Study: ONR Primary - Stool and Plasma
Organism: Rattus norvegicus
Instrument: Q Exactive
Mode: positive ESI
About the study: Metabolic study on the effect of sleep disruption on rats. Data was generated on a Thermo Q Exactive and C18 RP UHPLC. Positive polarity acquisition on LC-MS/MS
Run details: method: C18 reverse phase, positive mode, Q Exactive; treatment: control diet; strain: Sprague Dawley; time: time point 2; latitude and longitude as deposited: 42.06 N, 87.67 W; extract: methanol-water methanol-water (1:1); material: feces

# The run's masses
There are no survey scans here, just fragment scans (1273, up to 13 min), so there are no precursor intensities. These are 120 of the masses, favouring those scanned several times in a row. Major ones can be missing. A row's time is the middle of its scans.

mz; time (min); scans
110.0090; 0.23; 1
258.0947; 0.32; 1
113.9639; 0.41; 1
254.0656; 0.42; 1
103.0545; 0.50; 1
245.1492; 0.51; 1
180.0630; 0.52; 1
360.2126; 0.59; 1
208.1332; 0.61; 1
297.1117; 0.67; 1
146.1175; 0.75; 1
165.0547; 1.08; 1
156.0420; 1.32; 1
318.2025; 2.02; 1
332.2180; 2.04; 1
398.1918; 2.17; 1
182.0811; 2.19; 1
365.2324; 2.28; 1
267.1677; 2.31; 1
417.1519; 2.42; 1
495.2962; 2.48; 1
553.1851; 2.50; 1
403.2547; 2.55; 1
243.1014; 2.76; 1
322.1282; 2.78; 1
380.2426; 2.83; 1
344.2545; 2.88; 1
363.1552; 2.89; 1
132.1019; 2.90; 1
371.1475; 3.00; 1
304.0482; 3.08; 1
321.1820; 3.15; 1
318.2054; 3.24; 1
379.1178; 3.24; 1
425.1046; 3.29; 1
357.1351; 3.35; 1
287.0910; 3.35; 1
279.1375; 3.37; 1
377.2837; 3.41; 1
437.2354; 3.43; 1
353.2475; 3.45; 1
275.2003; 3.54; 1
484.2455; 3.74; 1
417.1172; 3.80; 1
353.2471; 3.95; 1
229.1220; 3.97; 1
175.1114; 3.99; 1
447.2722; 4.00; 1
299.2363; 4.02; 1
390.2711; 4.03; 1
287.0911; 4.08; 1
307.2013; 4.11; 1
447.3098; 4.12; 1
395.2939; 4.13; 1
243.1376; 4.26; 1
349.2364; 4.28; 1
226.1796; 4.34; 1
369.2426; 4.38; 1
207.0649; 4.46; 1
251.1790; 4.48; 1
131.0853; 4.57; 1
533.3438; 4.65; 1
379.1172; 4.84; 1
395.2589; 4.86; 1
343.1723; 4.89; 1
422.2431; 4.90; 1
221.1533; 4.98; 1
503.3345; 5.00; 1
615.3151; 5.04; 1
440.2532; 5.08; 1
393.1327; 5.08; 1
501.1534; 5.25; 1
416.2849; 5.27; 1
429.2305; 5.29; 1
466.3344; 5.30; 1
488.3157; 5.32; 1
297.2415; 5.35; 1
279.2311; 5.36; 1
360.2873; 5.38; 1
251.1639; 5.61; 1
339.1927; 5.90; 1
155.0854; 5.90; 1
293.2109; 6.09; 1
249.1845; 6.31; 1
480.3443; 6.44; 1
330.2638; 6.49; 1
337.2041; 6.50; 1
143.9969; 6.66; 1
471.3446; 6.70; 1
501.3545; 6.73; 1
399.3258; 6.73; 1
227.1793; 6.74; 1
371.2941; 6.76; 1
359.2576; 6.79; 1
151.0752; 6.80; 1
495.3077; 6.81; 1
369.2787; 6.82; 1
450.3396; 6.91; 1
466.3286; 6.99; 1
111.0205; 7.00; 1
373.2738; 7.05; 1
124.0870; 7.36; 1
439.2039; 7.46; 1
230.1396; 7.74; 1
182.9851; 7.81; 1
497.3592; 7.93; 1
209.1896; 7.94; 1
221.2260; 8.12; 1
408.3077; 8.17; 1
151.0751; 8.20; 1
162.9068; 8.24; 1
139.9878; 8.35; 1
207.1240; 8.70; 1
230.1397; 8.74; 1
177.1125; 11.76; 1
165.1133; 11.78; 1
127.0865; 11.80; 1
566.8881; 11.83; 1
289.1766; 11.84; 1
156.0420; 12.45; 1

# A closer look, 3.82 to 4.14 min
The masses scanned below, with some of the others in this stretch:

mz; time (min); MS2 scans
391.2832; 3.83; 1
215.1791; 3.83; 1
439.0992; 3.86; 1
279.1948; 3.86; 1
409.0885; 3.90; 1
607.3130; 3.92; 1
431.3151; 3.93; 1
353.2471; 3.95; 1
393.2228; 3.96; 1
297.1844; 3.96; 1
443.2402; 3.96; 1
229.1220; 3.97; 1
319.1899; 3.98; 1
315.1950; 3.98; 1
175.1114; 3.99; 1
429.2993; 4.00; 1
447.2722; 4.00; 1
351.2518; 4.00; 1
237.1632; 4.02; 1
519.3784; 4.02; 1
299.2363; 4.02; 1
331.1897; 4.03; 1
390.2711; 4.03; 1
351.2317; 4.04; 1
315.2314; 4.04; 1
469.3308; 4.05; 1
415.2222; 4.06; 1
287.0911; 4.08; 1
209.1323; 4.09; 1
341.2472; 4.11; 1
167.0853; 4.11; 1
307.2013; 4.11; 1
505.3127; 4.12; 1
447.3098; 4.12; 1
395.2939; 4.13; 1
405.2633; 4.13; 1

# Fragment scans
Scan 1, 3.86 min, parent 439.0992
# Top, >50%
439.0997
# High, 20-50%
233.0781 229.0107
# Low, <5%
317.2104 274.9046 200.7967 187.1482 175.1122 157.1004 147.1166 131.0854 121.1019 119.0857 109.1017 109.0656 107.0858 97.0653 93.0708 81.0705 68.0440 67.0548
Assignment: Tentatively Cleomiscosin C, COc1cc(C2Oc3c(OC)cc4ccc(=O)oc4c3OC2CO)cc(OC)c1O or a related isomer (C21H20O9, [M+Na]+).
Chance of each structure for C21H20O9 [M+Na]+: Cleomiscosin C, COc1cc(C2Oc3c(OC)cc4ccc(=O)oc4c3OC2CO)cc(OC)c1O: 0.11 | Aleuritin, COc1cc(C2Oc3c(OC)cc4oc(=O)ccc4c3OC2CO)cc(OC)c1O: 0.08 | Clemiscosin D, COc1cc(C2Oc3c(c(OC)cc4ccc(=O)oc34)OC2CO)cc(OC)c1O: 0.04 | none of these: 0.77

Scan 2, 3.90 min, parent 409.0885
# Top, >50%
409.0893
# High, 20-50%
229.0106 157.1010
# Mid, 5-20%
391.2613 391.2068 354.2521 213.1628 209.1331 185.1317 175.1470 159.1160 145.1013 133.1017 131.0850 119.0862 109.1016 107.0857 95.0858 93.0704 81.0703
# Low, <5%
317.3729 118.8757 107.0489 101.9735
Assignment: Likely Cleomiscosin A, COc1cc(C2Oc3c(OC)cc4ccc(=O)oc4c3OC2CO)ccc1O or a close isomer (C20H18O8, [M+Na]+). Class: Coumarinolignans. A better scan would help confirm this.
Chance of each structure for C20H18O8 [M+Na]+: Cleomiscosin A, COc1cc(C2Oc3c(OC)cc4ccc(=O)oc4c3OC2CO)ccc1O: 0.18 | Cleomiscosin B, COc1cc(C2Oc3c(c(OC)cc4ccc(=O)oc34)OC2CO)ccc1O: 0.06 | none of these: 0.76

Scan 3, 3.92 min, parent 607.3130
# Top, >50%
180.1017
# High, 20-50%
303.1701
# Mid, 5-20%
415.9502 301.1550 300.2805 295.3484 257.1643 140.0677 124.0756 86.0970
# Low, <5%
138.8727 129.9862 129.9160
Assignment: Likely formula C33H42N4O7 ([M+H]+, ion C33H43N4O7+).

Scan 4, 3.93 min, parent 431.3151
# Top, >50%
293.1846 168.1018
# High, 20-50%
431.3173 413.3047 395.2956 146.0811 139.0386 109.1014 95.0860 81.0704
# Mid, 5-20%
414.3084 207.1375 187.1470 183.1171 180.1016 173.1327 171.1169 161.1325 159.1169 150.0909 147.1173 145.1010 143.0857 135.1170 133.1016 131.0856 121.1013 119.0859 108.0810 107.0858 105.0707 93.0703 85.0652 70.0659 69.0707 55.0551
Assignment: Neutral losses: H2O to 413.3047, 2 H2O to 395.2956. Small ions: 146.0811 C6H12NO3+, 121.1013 C9H13+, 109.1014 C8H13+, 95.0860 C7H11+, 81.0704 C6H9+.

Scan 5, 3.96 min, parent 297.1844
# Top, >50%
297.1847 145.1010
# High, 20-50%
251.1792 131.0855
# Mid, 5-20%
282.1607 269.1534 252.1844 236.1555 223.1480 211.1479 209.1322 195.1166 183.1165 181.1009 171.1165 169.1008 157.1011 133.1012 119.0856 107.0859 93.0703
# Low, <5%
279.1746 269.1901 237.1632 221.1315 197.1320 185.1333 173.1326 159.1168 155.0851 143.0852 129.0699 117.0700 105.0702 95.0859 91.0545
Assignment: Fragment formulas: 251.1792 C19H23+, 195.1166 C15H15+, 145.1010 C11H13+, 131.0855 C10H11+. Composition C20H25O2+; not identified further.

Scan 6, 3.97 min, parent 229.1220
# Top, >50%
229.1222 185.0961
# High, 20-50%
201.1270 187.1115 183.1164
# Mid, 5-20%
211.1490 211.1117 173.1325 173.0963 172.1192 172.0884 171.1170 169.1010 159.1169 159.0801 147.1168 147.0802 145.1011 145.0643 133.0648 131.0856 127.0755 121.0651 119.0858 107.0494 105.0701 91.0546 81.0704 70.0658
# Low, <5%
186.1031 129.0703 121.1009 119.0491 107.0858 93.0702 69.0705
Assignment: Assigned product ions: 211.1117 C15H15O+, 201.1270 C14H17O+, 187.1115 C13H15O+, 185.0961 C13H13O+, 183.1164 C14H15+, 159.1169 C12H15+. Formula only (level 4): ion C15H17O2+; adduct uncertain.

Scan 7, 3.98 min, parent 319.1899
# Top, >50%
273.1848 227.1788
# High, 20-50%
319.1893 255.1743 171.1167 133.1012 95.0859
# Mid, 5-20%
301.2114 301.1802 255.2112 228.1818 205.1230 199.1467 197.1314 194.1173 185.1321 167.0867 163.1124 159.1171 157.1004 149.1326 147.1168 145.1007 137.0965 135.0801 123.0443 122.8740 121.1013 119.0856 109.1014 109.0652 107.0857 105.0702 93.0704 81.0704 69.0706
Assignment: Likely formula C19H26O4 ([M+H]+, ion C19H27O4+).

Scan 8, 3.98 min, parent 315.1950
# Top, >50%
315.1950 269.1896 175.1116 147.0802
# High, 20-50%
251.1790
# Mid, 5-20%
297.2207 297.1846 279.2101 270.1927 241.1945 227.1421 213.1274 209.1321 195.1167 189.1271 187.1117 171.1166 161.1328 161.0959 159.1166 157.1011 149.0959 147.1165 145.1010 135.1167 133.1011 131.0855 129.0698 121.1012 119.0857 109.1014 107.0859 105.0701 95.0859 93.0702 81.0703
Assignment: Composition C20H27O3+; not identified further.

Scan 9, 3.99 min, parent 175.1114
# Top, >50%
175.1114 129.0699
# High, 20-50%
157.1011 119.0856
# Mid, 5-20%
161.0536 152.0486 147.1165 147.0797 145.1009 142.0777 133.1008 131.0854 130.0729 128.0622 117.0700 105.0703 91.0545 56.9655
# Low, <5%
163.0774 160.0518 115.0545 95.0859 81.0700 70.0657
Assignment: Composition C12H15O+; not identified further.

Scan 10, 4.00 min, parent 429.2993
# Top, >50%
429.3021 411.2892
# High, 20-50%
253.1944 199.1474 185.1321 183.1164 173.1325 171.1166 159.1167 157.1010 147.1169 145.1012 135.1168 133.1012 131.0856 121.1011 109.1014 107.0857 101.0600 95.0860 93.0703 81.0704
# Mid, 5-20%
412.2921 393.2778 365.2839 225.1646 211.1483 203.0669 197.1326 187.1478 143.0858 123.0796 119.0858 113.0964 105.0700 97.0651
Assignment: Assigned product ions: 411.2892 C27H39O3+, 159.1167 C12H15+, 81.0704 C6H9+. Composition C27H41O4+; not identified further. Class: Steroids and steroid derivatives.

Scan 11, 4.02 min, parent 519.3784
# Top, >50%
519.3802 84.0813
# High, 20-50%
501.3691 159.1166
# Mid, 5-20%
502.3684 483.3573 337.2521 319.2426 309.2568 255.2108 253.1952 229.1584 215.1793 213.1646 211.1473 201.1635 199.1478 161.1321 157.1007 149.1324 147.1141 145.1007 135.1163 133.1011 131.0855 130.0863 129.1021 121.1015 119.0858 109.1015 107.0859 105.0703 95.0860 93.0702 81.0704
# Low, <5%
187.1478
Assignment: Assigned product ions: 501.3691 C30H49N2O4+, 84.0813 C5H10N+. Composition C30H51N2O5+; not identified further. Class: Steroids and steroid derivatives.

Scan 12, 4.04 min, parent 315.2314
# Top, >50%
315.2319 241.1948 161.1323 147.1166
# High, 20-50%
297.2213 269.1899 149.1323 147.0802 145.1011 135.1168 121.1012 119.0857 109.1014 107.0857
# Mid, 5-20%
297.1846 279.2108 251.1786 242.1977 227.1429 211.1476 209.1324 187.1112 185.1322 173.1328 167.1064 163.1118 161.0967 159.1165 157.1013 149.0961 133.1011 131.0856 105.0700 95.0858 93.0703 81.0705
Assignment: Peaks explained: 241.1948 C18H25+, 161.1323 C12H17+, 147.1166 C11H15+. Composition C21H31O2+; not identified further.

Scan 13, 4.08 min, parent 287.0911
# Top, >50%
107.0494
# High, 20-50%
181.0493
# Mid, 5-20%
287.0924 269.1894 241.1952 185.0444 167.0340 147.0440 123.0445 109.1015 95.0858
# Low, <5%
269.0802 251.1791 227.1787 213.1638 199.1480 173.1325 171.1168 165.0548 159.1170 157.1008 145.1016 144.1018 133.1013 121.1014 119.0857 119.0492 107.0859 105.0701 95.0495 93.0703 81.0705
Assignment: Assigned product ions: 181.0493 C9H9O4+, 167.0340 C8H7O4+, 147.0440 C9H7O2+, 107.0494 C7H7O+. Likely formula C16H14O5 ([M+H]+, ion C16H15O5+).

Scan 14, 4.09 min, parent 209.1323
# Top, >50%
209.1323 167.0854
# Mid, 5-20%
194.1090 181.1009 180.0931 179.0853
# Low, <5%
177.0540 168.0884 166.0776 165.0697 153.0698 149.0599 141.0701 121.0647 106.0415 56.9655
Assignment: Composition C16H17+; not identified further.

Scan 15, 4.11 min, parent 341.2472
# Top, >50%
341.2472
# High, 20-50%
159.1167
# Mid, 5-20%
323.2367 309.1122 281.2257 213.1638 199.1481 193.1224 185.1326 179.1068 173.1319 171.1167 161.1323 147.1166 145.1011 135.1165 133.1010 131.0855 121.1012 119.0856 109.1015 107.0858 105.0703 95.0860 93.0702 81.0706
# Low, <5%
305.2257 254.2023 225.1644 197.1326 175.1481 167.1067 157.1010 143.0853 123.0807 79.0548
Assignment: Peaks explained: 281.2257 C21H29+, 161.1323 C12H17+, 159.1167 C12H15+. Composition C23H33O2+; not identified further. Class: Steroids and steroid derivatives.

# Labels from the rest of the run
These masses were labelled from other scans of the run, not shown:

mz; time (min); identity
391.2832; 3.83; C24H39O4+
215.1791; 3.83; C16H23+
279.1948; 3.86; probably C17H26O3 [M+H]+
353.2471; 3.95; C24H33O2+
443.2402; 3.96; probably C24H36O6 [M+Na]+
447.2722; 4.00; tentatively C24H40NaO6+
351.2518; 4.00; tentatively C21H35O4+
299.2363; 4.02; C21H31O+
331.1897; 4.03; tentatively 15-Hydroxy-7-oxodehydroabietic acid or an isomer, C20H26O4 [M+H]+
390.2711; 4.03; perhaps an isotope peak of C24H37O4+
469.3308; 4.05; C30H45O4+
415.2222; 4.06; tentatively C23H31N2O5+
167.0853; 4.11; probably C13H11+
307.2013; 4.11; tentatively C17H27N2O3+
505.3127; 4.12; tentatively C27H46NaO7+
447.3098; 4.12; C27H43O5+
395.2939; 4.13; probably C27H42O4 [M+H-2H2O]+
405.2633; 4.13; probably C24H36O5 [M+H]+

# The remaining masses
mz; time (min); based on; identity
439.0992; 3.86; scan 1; tentatively Cleomiscosin C or an isomer, C21H20O9 [M+Na]+
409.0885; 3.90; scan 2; likely Cleomiscosin A or an isomer, C20H18O8 [M+Na]+
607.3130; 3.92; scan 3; probably C33H42N4O7 [M+H]+
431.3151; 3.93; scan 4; unknown
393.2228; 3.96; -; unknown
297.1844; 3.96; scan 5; C20H25O2+
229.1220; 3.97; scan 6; C15H17O2+
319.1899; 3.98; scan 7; probably C19H26O4 [M+H]+
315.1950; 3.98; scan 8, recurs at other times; C20H27O3+ (perhaps background, or a peak's tail)
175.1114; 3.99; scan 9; C12H15O+
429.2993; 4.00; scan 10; C27H41O4+
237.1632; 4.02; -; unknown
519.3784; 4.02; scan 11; C30H51N2O5+
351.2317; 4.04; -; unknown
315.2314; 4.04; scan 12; C21H31O2+
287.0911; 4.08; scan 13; probably C16H14O5 [M+H]+
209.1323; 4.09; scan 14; C16H17+
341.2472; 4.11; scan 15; C23H33O2+